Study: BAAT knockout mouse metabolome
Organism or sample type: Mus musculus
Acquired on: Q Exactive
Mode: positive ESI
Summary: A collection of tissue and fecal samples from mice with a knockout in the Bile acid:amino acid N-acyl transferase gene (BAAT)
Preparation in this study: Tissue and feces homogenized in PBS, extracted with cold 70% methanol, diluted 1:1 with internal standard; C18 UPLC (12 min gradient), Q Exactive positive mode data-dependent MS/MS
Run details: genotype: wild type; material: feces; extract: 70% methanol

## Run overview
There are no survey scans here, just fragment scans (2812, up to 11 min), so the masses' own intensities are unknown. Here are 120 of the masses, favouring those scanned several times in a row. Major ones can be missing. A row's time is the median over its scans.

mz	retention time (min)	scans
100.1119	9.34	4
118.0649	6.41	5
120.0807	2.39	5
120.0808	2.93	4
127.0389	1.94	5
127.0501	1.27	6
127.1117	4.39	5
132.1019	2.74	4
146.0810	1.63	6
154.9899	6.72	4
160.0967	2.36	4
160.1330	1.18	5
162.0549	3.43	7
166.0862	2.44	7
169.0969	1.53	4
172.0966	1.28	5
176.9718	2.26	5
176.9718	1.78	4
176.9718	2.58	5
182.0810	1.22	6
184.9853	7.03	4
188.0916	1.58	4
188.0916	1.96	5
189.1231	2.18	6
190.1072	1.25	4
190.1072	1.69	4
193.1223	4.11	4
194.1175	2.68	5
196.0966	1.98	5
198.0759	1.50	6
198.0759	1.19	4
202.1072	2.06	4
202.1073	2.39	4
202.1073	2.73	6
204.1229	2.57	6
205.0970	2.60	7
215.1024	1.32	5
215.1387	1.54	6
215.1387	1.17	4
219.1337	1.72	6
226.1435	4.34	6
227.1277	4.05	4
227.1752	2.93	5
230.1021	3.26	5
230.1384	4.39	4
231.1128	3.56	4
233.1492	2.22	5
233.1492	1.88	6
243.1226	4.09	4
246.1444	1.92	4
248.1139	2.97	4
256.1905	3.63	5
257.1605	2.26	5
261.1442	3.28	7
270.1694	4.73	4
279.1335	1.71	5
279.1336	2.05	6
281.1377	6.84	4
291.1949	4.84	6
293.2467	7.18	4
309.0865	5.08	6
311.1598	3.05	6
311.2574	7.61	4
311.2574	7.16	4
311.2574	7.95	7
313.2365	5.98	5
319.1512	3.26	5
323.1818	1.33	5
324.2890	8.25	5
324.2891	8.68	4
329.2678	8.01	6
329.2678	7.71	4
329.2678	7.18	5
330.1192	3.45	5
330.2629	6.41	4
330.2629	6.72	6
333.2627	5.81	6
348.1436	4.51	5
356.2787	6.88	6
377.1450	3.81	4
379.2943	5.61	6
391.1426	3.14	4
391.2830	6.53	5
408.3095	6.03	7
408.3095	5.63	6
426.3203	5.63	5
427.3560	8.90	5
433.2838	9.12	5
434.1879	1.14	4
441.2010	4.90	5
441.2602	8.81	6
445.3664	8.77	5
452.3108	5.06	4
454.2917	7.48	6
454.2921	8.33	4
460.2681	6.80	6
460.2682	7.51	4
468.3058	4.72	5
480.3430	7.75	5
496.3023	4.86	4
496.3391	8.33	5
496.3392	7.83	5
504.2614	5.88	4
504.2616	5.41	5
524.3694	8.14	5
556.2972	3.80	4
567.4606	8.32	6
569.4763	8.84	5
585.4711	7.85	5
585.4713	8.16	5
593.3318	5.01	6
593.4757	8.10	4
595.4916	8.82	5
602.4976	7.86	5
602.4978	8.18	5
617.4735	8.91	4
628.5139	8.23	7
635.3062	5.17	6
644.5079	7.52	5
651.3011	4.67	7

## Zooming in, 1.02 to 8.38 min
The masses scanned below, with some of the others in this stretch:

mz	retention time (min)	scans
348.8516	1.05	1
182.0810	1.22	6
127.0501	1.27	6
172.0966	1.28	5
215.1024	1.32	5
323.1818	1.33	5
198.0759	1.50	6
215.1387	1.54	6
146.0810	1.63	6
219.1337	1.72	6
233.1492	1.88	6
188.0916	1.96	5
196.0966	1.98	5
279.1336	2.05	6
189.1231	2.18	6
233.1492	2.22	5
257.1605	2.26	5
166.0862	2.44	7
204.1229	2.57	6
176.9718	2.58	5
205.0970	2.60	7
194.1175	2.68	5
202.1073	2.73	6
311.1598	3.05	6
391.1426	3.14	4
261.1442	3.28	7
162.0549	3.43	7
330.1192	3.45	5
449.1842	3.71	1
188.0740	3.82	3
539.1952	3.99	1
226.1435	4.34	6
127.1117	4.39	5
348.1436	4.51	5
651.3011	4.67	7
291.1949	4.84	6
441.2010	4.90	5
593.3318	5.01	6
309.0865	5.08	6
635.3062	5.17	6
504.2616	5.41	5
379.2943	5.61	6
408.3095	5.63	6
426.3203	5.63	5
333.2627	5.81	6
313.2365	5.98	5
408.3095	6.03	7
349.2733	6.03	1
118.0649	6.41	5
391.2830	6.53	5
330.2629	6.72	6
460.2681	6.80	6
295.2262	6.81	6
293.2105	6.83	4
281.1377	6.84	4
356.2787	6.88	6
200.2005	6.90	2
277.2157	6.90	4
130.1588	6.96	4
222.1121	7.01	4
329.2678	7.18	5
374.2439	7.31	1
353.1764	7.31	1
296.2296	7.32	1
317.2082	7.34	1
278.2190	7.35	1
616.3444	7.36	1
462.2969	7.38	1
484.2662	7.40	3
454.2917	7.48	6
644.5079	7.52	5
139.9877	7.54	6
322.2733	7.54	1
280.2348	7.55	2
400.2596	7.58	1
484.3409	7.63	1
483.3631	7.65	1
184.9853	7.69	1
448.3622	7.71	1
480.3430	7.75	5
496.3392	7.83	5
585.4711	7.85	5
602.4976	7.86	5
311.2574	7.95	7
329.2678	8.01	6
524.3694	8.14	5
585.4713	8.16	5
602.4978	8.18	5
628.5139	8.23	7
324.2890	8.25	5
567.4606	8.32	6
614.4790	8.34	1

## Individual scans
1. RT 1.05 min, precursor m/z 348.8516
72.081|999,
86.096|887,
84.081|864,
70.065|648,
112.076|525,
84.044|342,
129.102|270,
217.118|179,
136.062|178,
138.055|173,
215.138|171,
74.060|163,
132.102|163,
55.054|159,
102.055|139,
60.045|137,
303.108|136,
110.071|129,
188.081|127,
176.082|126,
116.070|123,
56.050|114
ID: Low-mass fragments fit 138.055 C7H8NO2+, 136.062 C5H6N5+, 132.102 C6H14NO2+, 129.102 C6H13N2O+, 116.070 C5H10NO2+, 112.076 C6H10NO+, 110.071 C5H8N3+, 102.055 C4H8NO2+, 86.096 C5H12N+, 84.081 C5H10N+, 84.044 C4H6NO+, 74.060 C3H8NO+, 72.081 C4H10N+, 70.065 C4H8N+, 60.045 C2H6NO+, 56.050 C3H6N+, 55.054 C4H7+. Possible markers: 136.062 (protonated adenine), 86.096 (leucine or isoleucine immonium), 84.081 (lysine or pipecolate immonium). No formula scored well. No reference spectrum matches.

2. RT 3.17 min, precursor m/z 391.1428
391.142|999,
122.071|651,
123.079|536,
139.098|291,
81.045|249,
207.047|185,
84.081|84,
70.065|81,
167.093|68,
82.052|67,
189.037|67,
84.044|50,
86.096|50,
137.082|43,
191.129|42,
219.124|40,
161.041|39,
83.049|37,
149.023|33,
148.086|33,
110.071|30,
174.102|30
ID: Tentative formulas, best first: C18H23N4O4S+ 0.61. Top candidate: [M+H]+ of C18H22N4O4S. If C18H23N4O4S+: fragments: 219.124 C11H15N4O+, 207.047 C11H11O2S+, 191.129 C10H15N4+, 189.037 C11H9OS+, 174.102 C10H12N3+, 167.093 C7H11N4O+, 161.041 C10H9S+, 149.023 C8H5O3+, 148.086 C8H10N3+, 139.098 C6H11N4+, 137.082 C6H9N4+, 122.071 C6H8N3+, 110.071 C5H8N3+, 86.096 C5H12N+, 84.081 C5H10N+, 84.044 C4H6NO+, 81.045 C4H5N2+, 70.065 C4H8N+. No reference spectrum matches.

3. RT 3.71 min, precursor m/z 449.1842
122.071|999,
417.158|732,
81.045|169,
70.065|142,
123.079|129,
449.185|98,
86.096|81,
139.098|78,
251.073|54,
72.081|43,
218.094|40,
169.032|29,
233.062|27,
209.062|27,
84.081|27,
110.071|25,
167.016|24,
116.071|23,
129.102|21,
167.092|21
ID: Tentative composition C21H29N4O5S+.
Assigned peaks:
  m/z 449.185 precursor
  m/z 417.158 C20H25N4O4S+ loss of CH4O
  m/z 251.073 C13H15O3S+
  m/z 139.098 C6H11N4+
  m/z 123.079 C6H9N3+•
  m/z 122.071 C6H8N3+
  m/z 86.096 C5H12N+
  m/z 81.045 C4H5N2+
  m/z 72.081 C4H10N+
  m/z 70.065 C4H8N+

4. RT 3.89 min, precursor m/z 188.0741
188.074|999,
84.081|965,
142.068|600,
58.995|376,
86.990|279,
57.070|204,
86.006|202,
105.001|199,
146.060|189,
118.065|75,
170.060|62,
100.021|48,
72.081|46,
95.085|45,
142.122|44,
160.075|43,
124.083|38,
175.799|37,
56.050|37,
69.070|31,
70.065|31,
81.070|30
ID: Likely formula C8H13NO2S ([M+H]+, ion C8H14NO2S+).
Assigned peaks:
  m/z 188.074 precursor
  m/z 142.068 C7H12NS+ loss of CH2O2
  m/z 118.065 C8H8N+
  m/z 105.001 C3H5O2S+ loss of C5H9N
  m/z 100.021 C4H6NS+ loss of C4H8O2
  m/z 95.085 C7H11+ loss of CH3NO2S
  m/z 86.990 C3H3OS+
  m/z 86.006 C3H4NS+
  m/z 84.081 C5H10N+
  m/z 72.081 C4H10N+
  m/z 58.995 C2H3S+
  m/z 57.070 C4H9+
Ranked candidates for C8H13NO2S [M+H]+:
  2-butan-2-yl-4,5-dihydro-1,3-thiazole-4-carboxylic acid, CCC(C)C1=NC(C(=O)O)CS1, p=34%
  CCCCC1=NC(C(=O)O)CS1 (in silico), p=11%
  something else, p=55%

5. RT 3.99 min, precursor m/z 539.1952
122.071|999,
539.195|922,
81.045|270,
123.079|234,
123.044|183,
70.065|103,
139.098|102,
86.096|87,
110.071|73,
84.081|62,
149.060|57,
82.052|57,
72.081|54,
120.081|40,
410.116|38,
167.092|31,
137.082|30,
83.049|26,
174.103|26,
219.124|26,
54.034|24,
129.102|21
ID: Low-mass fragments fit 139.098 C6H11N4+, 123.044 C7H7O2+, 122.071 C6H8N3+, 110.071 C5H8N3+, 86.096 C5H12N+, 84.081 C5H10N+, 81.045 C4H5N2+, 72.081 C4H10N+, 70.065 C4H8N+. No formula scored well. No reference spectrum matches.

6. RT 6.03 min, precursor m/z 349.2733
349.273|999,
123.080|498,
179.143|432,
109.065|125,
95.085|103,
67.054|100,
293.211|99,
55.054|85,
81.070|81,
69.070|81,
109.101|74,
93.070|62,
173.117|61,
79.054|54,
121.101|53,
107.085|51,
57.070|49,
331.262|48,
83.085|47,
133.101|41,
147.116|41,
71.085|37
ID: Tentatively 12,15-Epoxy-13,14-dimethyleicosa-10,12,14-trienoic acid, CCCCCc1oc(C=CCCCCCCCCC(=O)O)c(C)c1C or a related isomer (C22H36O3, [M+H]+).
Assigned peaks:
  m/z 349.273 precursor
  m/z 331.262 C22H35O2+ loss of H2O
  m/z 293.211 C18H29O3+ loss of C4H8
  m/z 179.143 C12H19O+
  m/z 173.117 C9H17O3+
  m/z 147.116 C11H15+
  m/z 133.101 C10H13+
  m/z 123.080 C8H11O+
  m/z 121.101 C9H13+
  m/z 109.101 C8H13+
  m/z 109.065 C7H9O+
  m/z 107.085 C8H11+
  m/z 95.085 C7H11+
  m/z 93.070 C7H9+
  m/z 83.085 C6H11+
  m/z 81.070 C6H9+
  m/z 79.054 C6H7+
  m/z 71.085 C5H11+
  m/z 69.070 C5H9+
  m/z 67.054 C5H7+
  m/z 57.070 C4H9+
  m/z 55.054 C4H7+

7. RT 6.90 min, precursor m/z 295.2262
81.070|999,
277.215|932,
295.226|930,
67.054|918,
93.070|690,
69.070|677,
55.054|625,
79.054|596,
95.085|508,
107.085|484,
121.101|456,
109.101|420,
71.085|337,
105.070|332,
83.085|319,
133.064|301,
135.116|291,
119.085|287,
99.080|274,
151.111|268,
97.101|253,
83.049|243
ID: The ion is C18H31O3+.
Assigned peaks:
  m/z 295.226 precursor
  m/z 277.215 C18H29O2+ loss of H2O
  m/z 151.111 C10H15O+
  m/z 135.116 C10H15+
  m/z 133.064 C9H9O+
  m/z 121.101 C9H13+
  m/z 119.085 C9H11+
  m/z 109.101 C8H13+
  m/z 107.085 C8H11+
  m/z 105.070 C8H9+
  m/z 99.080 C6H11O+
  m/z 97.101 C7H13+
  m/z 95.085 C7H11+
  m/z 93.070 C7H9+
  m/z 83.085 C6H11+
  m/z 83.049 C5H7O+
  m/z 81.070 C6H9+
  m/z 79.054 C6H7+
  m/z 71.085 C5H11+
  m/z 69.070 C5H9+
  m/z 67.054 C5H7+
  m/z 55.054 C4H7+

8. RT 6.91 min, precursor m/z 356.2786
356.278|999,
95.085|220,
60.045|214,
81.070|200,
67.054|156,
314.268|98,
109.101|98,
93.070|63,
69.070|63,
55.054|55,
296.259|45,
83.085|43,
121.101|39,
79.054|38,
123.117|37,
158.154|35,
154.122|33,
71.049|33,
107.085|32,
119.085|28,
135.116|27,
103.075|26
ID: The ion is C20H38NO4+.
Assigned peaks:
  m/z 356.278 precursor
  m/z 314.268 C18H36NO3+ loss of C2H2O
  m/z 296.259 C18H34NO2+ loss of C2H4O2
  m/z 158.154 C9H20NO+
  m/z 154.122 C9H16NO+
  m/z 135.116 C10H15+
  m/z 123.117 C9H15+
  m/z 121.101 C9H13+
  m/z 119.085 C9H11+
  m/z 109.101 C8H13+
  m/z 107.085 C8H11+
  m/z 103.075 C5H11O2+
  m/z 95.085 C7H11+
  m/z 93.070 C7H9+
  m/z 83.085 C6H11+
  m/z 81.070 C6H9+
  m/z 79.054 C6H7+
  m/z 71.049 C4H7O+
  m/z 69.070 C5H9+
  m/z 67.054 C5H7+
  m/z 60.045 C2H6NO+
  m/z 55.054 C4H7+

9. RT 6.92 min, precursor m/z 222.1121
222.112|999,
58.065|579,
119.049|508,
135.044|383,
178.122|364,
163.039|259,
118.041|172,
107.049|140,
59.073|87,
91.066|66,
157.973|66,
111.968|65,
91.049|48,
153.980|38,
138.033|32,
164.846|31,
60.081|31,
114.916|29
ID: The ion is C12H16NO3+.
Assigned peaks:
  m/z 222.112 precursor
  m/z 178.122 C11H16NO+ loss of CO2
  m/z 163.039 C9H7O3+ loss of C3H9N
  m/z 135.044 C8H7O2+ loss of C4H9NO
  m/z 119.049 C8H7O+
  m/z 118.041 C8H6O+•
  m/z 107.049 C7H7O+
  m/z 60.081 C3H10N+
  m/z 58.065 C3H8N+

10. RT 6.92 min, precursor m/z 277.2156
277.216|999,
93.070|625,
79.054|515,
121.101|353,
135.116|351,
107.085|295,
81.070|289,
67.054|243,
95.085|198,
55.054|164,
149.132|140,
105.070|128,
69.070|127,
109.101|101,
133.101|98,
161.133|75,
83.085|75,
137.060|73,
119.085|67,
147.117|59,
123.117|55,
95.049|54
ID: The ion is C18H29O2+. Likely class: Fatty Acyls.
Assigned peaks:
  m/z 277.216 precursor
  m/z 161.133 C12H17+
  m/z 149.132 C11H17+
  m/z 147.117 C11H15+
  m/z 137.060 C8H9O2+
  m/z 135.116 C10H15+
  m/z 133.101 C10H13+
  m/z 123.117 C9H15+
  m/z 121.101 C9H13+
  m/z 119.085 C9H11+
  m/z 109.101 C8H13+
  m/z 107.085 C8H11+
  m/z 105.070 C8H9+
  m/z 95.085 C7H11+
  m/z 95.049 C6H7O+
  m/z 93.070 C7H9+
  m/z 83.085 C6H11+
  m/z 81.070 C6H9+
  m/z 79.054 C6H7+
  m/z 69.070 C5H9+
  m/z 67.054 C5H7+
  m/z 55.054 C4H7+

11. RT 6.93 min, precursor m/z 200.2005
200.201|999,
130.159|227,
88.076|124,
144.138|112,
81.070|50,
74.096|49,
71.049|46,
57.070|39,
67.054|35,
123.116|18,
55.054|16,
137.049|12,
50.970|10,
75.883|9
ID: Likely formula C12H25NO ([M+H]+, ion C12H26NO+).
Assigned peaks:
  m/z 200.201 precursor
  m/z 144.138 C8H18NO+ loss of C4H8
  m/z 130.159 C8H20N+ loss of C4H6O
  m/z 123.116 C9H15+
  m/z 88.076 C4H10NO+
  m/z 81.070 C6H9+
  m/z 74.096 C4H12N+
  m/z 71.049 C4H7O+
  m/z 67.054 C5H7+
  m/z 57.070 C4H9+
  m/z 55.054 C4H7+
Ranked candidates for C12H25NO [M+H]+:
  N,N-dibutylbutanamide, CCCCN(CCCC)C(=O)CCC, p=47%
  something else, p=53%

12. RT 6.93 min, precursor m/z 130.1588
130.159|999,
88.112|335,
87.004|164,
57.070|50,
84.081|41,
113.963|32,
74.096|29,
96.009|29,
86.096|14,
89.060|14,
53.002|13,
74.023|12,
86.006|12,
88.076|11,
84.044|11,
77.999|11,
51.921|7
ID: The ion is C8H20N+. Likely class: Organonitrogen compounds. May be an in-source fragment.
Assigned peaks:
  m/z 130.159 precursor
  m/z 88.112 C5H14N+ loss of C3H6
  m/z 86.096 C5H12N+ loss of C3H8
  m/z 74.096 C4H12N+ loss of C4H8
  m/z 57.070 C4H9+ loss of C4H11N

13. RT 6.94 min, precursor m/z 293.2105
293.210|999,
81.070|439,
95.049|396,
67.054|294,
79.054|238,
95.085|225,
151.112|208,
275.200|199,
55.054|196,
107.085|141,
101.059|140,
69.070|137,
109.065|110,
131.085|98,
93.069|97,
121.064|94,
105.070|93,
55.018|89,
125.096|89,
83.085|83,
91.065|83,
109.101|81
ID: The ion is C18H29O3+.
Assigned peaks:
  m/z 293.210 precursor
  m/z 275.200 C18H27O2+ loss of H2O
  m/z 151.112 C10H15O+
  m/z 131.085 C10H11+
  m/z 125.096 C8H13O+
  m/z 121.064 C8H9O+
  m/z 109.101 C8H13+
  m/z 109.065 C7H9O+
  m/z 107.085 C8H11+
  m/z 105.070 C8H9+
  m/z 101.059 C5H9O2+
  m/z 95.085 C7H11+
  m/z 95.049 C6H7O+
  m/z 93.069 C7H9+
  m/z 83.085 C6H11+
  m/z 81.070 C6H9+
  m/z 79.054 C6H7+
  m/z 69.070 C5H9+
  m/z 67.054 C5H7+
  m/z 55.054 C4H7+
  m/z 55.018 C3H3O+

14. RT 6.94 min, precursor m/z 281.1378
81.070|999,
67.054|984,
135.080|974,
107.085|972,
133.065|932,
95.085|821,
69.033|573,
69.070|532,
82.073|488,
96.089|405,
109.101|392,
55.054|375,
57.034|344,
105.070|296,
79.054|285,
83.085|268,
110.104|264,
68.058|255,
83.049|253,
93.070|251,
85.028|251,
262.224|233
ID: The ion is C15H21O5+.
Assigned peaks:
  m/z 135.080 C9H11O+
  m/z 133.065 C9H9O+
  m/z 109.101 C8H13+
  m/z 107.085 C8H11+
  m/z 105.070 C8H9+
  m/z 95.085 C7H11+
  m/z 93.070 C7H9+
  m/z 85.028 C4H5O2+
  m/z 83.085 C6H11+
  m/z 83.049 C5H7O+
  m/z 81.070 C6H9+
  m/z 79.054 C6H7+
  m/z 69.070 C5H9+
  m/z 69.033 C4H5O+
  m/z 67.054 C5H7+
  m/z 57.034 C3H5O+
  m/z 55.054 C4H7+

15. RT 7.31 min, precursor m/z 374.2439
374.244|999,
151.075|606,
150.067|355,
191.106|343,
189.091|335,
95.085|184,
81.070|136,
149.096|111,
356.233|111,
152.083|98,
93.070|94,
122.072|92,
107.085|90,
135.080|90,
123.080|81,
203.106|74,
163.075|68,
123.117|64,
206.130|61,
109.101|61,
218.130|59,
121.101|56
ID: Mass differences fit H2O to 356.233. Tentative formulas, best first: C21H32N3O3+ 0.52. Top candidate: [M+H]+ of C21H31N3O3. If C21H32N3O3+: assigned product ions: 356.233 C21H30N3O2+, 203.106 C13H15O2+, 191.106 C12H15O2+, 189.091 C12H13O2+, 163.075 C10H11O2+, 151.075 C9H11O2+, 149.096 C10H13O+, 135.080 C9H11O+, 123.117 C9H15+, 123.080 C8H11O+, 121.101 C9H13+, 109.101 C8H13+, 107.085 C8H11+, 95.085 C7H11+, 93.070 C7H9+, 81.070 C6H9+. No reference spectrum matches.

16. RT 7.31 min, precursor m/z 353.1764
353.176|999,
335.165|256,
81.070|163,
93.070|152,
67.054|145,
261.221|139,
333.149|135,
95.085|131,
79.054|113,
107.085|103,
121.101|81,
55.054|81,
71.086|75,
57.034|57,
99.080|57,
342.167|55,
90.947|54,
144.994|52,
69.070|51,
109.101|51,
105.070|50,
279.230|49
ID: Tentative composition C20H22FN4O+. This scan alone may not settle the call.
Assigned peaks:
  m/z 353.176 precursor
  m/z 335.165 C20H20FN4+ loss of H2O
  m/z 121.101 C9H13+
  m/z 109.101 C8H13+
  m/z 107.085 C8H11+
  m/z 105.070 C8H9+
  m/z 99.080 C6H11O+
  m/z 95.085 C7H11+
  m/z 93.070 C7H9+
  m/z 81.070 C6H9+
  m/z 79.054 C6H7+
  m/z 71.086 C5H11+
  m/z 69.070 C5H9+
  m/z 67.054 C5H7+
  m/z 57.034 C3H5O+
  m/z 55.054 C4H7+

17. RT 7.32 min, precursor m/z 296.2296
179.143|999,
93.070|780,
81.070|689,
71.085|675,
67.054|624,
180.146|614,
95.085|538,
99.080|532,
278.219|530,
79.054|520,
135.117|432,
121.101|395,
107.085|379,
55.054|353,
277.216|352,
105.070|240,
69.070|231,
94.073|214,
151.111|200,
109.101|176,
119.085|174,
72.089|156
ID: A weak lead: FA 18:3;O, C18H30O3, [M+H]+. What was isolated is the M+1 isotope of that ion.

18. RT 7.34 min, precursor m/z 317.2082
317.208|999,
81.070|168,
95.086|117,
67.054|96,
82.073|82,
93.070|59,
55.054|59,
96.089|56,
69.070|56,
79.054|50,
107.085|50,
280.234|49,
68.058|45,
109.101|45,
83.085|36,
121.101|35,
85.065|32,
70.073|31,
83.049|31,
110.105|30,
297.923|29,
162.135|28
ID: A weak lead: FA 18:3;O, C18H30O3, [M+Na]+. Another ion of the same compound would help confirm this.
Assigned peaks:
  m/z 317.208 precursor
  m/z 121.101 C9H13+
  m/z 109.101 C8H13+
  m/z 107.085 C8H11+
  m/z 95.086 C7H11+
  m/z 93.070 C7H9+
  m/z 85.065 C5H9O+
  m/z 83.085 C6H11+
  m/z 83.049 C5H7O+
  m/z 81.070 C6H9+
  m/z 79.054 C6H7+
  m/z 69.070 C5H9+
  m/z 67.054 C5H7+
  m/z 55.054 C4H7+

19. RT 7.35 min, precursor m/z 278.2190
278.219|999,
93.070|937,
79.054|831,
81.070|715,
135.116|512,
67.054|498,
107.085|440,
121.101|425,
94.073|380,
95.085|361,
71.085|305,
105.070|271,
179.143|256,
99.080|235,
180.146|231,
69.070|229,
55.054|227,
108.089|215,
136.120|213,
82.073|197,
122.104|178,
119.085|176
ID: The ion is C18H29O2+. Likely class: Fatty Acyls. What was isolated is the M+1 isotope of that ion.

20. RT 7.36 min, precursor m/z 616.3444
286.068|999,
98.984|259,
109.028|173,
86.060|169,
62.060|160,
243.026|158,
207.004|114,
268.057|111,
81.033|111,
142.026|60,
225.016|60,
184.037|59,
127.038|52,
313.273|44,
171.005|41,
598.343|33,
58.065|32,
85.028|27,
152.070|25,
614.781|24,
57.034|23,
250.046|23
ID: Likely formula C27H54NO12P ([M+H]+, ion C27H55NO12P+).
Assigned peaks:
  m/z 313.273 C19H37O3+
  m/z 286.068 C8H17NO8P+
  m/z 268.057 C8H15NO7P+
  m/z 243.026 C6H12O8P+
  m/z 225.016 C6H10O7P+
  m/z 207.004 C6H8O6P+
  m/z 184.037 C4H11NO5P+
  m/z 171.005 C3H8O6P+
  m/z 142.026 C2H9NO4P+
  m/z 127.038 C6H7O3+
  m/z 109.028 C6H5O2+
  m/z 98.984 H4O4P+
  m/z 86.060 C4H8NO+
  m/z 81.033 C5H5O+
  m/z 62.060 C2H8NO+
Ranked candidates for C27H54NO12P [M+H]+:
  CCCCCCCCCCCCCCCC(=O)OCC(O)COC1OC(COP(=O)(O)OCCN)C(O)C(O)C1O (in silico), p=17%
  something else, p=83%

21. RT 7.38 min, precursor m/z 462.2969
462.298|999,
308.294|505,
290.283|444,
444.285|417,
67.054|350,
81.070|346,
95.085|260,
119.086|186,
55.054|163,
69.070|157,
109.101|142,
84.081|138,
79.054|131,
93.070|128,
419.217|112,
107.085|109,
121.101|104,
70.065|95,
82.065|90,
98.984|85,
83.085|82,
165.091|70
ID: Likely the lipid LPE O-18:3 (C23H44NO6P, [M+H]+).
Assigned peaks:
  m/z 462.298 precursor
  m/z 444.285 C23H43NO5P+ loss of H2O
  m/z 308.294 C20H38NO+
  m/z 290.283 C20H36N+
  m/z 165.091 C10H13O2+
  m/z 121.101 C9H13+
  m/z 119.086 C9H11+
  m/z 109.101 C8H13+
  m/z 107.085 C8H11+
  m/z 98.984 H4O4P+
  m/z 95.085 C7H11+
  m/z 93.070 C7H9+
  m/z 84.081 C5H10N+
  m/z 83.085 C6H11+
  m/z 82.065 C5H8N+
  m/z 81.070 C6H9+
  m/z 79.054 C6H7+
  m/z 70.065 C4H8N+
  m/z 69.070 C5H9+
  m/z 67.054 C5H7+
  m/z 55.054 C4H7+

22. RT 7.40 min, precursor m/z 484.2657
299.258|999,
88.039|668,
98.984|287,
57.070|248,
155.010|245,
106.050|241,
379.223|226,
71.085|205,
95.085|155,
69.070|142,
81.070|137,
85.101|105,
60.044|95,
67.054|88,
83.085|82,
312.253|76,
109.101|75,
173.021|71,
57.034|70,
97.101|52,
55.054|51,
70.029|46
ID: A weak lead: LPS 15:0, C21H42NO9P, [M+H]+.
Assigned peaks:
  m/z 379.223 C18H36O6P+
  m/z 312.253 C18H34NO3+
  m/z 299.258 C18H35O3+
  m/z 173.021 C3H10O6P+
  m/z 155.010 C3H8O5P+
  m/z 109.101 C8H13+
  m/z 106.050 C3H8NO3+
  m/z 98.984 H4O4P+
  m/z 97.101 C7H13+
  m/z 95.085 C7H11+
  m/z 88.039 C3H6NO2+
  m/z 85.101 C6H13+
  m/z 83.085 C6H11+
  m/z 81.070 C6H9+
  m/z 71.085 C5H11+
  m/z 70.029 C3H4NO+
  m/z 69.070 C5H9+
  m/z 67.054 C5H7+
  m/z 60.044 C2H6NO+
  m/z 57.070 C4H9+
  m/z 57.034 C3H5O+
  m/z 55.054 C4H7+

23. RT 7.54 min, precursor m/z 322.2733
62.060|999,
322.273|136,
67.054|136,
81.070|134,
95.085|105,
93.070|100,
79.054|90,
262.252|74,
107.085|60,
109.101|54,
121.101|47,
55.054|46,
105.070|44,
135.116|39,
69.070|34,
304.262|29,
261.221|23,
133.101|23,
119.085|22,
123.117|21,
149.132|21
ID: A weak lead: NAE 18:3, C20H35NO2, [M+H]+.
Assigned peaks:
  m/z 322.273 precursor
  m/z 262.252 C18H32N+ loss of C2H4O2
  m/z 121.101 C9H13+
  m/z 109.101 C8H13+
  m/z 107.085 C8H11+
  m/z 105.070 C8H9+
  m/z 95.085 C7H11+
  m/z 93.070 C7H9+
  m/z 81.070 C6H9+
  m/z 79.054 C6H7+
  m/z 67.054 C5H7+
  m/z 62.060 C2H8NO+
  m/z 55.054 C4H7+

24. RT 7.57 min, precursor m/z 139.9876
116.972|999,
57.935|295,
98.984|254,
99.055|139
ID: Reads as inorganic or metal-containing ion.

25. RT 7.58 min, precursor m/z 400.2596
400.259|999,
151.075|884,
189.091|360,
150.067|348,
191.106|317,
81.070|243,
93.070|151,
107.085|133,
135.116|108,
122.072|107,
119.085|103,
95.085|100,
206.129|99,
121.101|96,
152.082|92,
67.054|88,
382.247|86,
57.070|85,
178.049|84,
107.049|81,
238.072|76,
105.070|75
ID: Tentative formulas, best first: C21H39NO4P+ 0.64; C23H34N3O3+ 0.35. Top candidate: [M+H]+ of C21H38NO4P. If C21H39NO4P+: peaks explained: 135.116 C10H15+, 121.101 C9H13+, 119.085 C9H11+, 107.085 C8H11+, 107.049 C7H7O+, 105.070 C8H9+, 95.085 C7H11+, 93.070 C7H9+, 81.070 C6H9+, 67.054 C5H7+, 57.070 C4H9+. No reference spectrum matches.

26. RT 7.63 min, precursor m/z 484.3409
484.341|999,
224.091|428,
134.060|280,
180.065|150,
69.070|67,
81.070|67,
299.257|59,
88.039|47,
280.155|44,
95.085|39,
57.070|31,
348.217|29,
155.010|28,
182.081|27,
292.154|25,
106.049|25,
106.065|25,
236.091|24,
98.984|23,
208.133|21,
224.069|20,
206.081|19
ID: Tentative formulas, best first: C30H46NO4+ 0.90. If C30H46NO4+: peaks explained: 348.217 C20H30NO4+, 299.257 C18H35O3+, 292.154 C16H22NO4+, 280.155 C15H22NO4+, 236.091 C12H14NO4+, 224.091 C11H14NO4+, 208.133 C12H18NO2+, 206.081 C11H12NO3+, 182.081 C9H12NO3+, 180.065 C9H10NO3+, 134.060 C8H8NO+, 106.065 C7H8N+, 106.049 C3H8NO3+, 95.085 C7H11+, 88.039 C3H6NO2+, 81.070 C6H9+, 69.070 C5H9+, 57.070 C4H9+. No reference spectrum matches.

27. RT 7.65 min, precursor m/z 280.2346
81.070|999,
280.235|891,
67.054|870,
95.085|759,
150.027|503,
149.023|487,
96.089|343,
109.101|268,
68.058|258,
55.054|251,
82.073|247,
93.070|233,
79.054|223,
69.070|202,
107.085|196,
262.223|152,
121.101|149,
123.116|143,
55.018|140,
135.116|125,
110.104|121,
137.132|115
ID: The ion is C18H31O2+. Likely class: Fatty Acyls. What was isolated is the M+1 isotope of that ion.

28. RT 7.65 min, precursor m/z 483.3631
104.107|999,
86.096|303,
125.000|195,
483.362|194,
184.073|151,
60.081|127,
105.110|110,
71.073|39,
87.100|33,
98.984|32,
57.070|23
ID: Likely the lipid LPC O-16:0 (C24H52NO6P, [M+H]+). What was isolated is the M+1 isotope of that ion.

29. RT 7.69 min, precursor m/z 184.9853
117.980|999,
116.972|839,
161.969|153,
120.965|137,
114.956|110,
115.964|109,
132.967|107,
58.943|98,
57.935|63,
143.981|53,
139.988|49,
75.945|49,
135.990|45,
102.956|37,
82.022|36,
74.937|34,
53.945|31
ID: Reads as inorganic or metal-containing ion.

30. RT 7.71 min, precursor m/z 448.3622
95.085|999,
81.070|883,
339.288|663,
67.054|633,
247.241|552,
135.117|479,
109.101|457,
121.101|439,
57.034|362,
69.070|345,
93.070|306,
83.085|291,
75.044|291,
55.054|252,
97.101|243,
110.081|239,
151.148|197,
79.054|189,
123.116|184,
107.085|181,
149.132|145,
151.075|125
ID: Tentatively Diglyceryl monooleate, CCCCCCCCC=CCCCCCCCC(=O)OCC(O)COCC(O)CO or a related isomer (C24H46O6, [M+NH4]+).
Assigned peaks:
  m/z 339.288 C21H39O3+
  m/z 151.148 C11H19+
  m/z 151.075 C9H11O2+
  m/z 149.132 C11H17+
  m/z 135.117 C10H15+
  m/z 123.116 C9H15+
  m/z 121.101 C9H13+
  m/z 109.101 C8H13+
  m/z 107.085 C8H11+
  m/z 97.101 C7H13+
  m/z 95.085 C7H11+
  m/z 93.070 C7H9+
  m/z 83.085 C6H11+
  m/z 81.070 C6H9+
  m/z 79.054 C6H7+
  m/z 75.044 C3H7O2+
  m/z 69.070 C5H9+
  m/z 67.054 C5H7+
  m/z 57.034 C3H5O+
  m/z 55.054 C4H7+
Ranked candidates for C24H46O6 [M+NH4]+:
  Diglyceryl monooleate, CCCCCCCCC=CCCCCCCCC(=O)OCC(O)COCC(O)CO, p=28%
  [2-(2,3-dihydroxypropoxy)-3-hydroxypropyl] octadec-9-enoate, CCCCCCCCC=CCCCCCCCC(=O)OCC(CO)OCC(O)CO, p=9%
  CCCCCCCCC=CCCCCCCCC(=O)OC(CO)COCC(O)CO, p=6%
  something else, p=57%

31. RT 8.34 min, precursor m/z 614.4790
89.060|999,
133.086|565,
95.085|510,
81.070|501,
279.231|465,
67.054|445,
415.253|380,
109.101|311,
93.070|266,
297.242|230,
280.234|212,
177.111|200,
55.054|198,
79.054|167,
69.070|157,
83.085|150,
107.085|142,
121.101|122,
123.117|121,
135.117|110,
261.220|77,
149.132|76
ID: Low-mass fragments fit 149.132 C11H17+, 135.117 C10H15+, 133.086 C6H13O3+, 123.117 C9H15+, 121.101 C9H13+, 109.101 C8H13+, 107.085 C8H11+, 95.085 C7H11+, 93.070 C7H9+, 89.060 C4H9O2+, 83.085 C6H11+, 81.070 C6H9+, 79.054 C6H7+, 69.070 C5H9+, 67.054 C5H7+, 55.054 C4H7+. Possible markers: 133.086 (polyethylene glycol unit), 89.060 (polyethylene glycol unit). No formula scored well. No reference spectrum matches.

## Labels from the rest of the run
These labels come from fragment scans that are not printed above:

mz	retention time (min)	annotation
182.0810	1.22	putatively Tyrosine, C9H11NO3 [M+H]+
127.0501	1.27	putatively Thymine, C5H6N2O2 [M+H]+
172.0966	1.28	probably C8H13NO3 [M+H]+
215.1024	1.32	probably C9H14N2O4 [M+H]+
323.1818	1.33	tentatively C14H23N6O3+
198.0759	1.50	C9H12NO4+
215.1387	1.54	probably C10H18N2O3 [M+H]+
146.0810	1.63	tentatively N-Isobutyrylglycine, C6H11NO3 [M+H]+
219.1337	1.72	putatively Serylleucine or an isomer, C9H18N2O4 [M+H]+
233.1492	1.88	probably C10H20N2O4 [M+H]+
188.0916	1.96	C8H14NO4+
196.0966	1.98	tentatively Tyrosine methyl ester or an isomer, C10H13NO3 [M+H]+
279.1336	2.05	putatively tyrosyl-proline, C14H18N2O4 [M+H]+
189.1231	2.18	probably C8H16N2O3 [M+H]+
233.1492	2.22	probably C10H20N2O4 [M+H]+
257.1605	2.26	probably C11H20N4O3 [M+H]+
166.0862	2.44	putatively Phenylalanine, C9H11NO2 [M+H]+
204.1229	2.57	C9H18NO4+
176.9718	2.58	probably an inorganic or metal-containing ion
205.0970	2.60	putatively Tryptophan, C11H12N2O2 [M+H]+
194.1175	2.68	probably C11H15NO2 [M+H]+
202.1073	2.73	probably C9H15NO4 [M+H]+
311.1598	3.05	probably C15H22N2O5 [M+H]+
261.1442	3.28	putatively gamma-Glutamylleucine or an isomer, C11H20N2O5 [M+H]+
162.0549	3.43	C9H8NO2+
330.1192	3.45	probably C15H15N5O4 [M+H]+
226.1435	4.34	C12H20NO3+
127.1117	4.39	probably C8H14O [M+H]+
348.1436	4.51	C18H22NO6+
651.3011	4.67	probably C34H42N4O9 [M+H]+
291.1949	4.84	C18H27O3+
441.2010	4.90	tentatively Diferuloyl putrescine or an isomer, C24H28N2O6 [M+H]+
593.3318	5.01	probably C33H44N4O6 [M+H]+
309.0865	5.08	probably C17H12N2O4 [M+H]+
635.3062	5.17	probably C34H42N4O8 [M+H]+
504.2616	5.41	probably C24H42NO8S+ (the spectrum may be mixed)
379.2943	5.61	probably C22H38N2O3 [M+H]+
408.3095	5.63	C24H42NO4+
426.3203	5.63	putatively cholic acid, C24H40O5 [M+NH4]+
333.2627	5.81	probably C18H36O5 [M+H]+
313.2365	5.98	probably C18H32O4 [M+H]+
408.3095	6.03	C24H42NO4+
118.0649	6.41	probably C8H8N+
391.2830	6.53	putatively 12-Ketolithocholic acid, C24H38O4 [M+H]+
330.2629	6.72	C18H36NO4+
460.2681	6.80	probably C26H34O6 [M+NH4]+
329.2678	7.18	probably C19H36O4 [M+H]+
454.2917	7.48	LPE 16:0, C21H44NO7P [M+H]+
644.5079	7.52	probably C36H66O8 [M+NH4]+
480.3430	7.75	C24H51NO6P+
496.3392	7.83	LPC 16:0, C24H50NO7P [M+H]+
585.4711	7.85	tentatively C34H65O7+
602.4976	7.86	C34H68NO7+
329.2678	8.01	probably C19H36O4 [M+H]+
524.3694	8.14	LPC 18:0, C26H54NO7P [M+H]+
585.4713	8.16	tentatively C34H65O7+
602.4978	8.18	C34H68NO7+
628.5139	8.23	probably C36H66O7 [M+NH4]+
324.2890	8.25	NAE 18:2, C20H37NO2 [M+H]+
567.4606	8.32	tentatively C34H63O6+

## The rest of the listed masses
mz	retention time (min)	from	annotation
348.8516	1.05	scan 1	not assigned
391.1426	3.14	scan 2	not assigned
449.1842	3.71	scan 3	tentatively C21H29N4O5S+
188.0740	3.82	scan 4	probably C8H13NO2S [M+H]+
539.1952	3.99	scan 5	not assigned
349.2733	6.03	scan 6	tentatively 12,15-Epoxy-13,14-dimethyleicosa-10,12,14-trienoic acid or an isomer, C22H36O3 [M+H]+
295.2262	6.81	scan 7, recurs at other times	C18H31O3+ (perhaps background, or a peak's tail)
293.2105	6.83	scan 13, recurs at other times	C18H29O3+ (perhaps background, or a peak's tail)
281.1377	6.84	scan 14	C15H21O5+
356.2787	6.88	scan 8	C20H38NO4+
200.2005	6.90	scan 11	probably C12H25NO [M+H]+
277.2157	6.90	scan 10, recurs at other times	C18H29O2+ (perhaps background, or a peak's tail)
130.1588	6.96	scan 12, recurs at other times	C8H20N+ (perhaps background, or a peak's tail)
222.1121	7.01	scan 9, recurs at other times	C12H16NO3+ (perhaps background, or a peak's tail)
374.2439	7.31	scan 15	not assigned
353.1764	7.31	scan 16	tentatively C20H22FN4O+
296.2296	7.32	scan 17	perhaps an isotope peak of C18H31O3+
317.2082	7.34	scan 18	tentatively FA 18:3;O, C18H30O3 [M+Na]+
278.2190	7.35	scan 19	perhaps an isotope peak of C18H29O2+
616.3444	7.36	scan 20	probably C27H54NO12P [M+H]+
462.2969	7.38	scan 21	likely LPE O-18:3, C23H44NO6P [M+H]+
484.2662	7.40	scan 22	tentatively LPS 15:0, C21H42NO9P [M+H]+
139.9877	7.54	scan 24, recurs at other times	probably an inorganic or metal-containing ion (perhaps background, or a peak's tail)
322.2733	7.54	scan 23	tentatively NAE 18:3, C20H35NO2 [M+H]+
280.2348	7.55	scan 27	perhaps an isotope peak of C18H31O2+
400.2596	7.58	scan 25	not assigned
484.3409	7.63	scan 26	not assigned
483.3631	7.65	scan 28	perhaps an isotope peak of C24H53NO6P+
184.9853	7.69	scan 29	probably an inorganic or metal-containing ion
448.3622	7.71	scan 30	tentatively Diglyceryl monooleate or an isomer, C24H46O6 [M+NH4]+
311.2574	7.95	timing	probably [M+H-H2O]+ of the molecule that gives 329.2678 (C19H36O4)
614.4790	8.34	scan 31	not assigned

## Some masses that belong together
- At 8.01 min, 2 masses probably come from one molecule, C19H36O4: 329.2678 [M+H]+ and 311.2574 [M+H-H2O]+.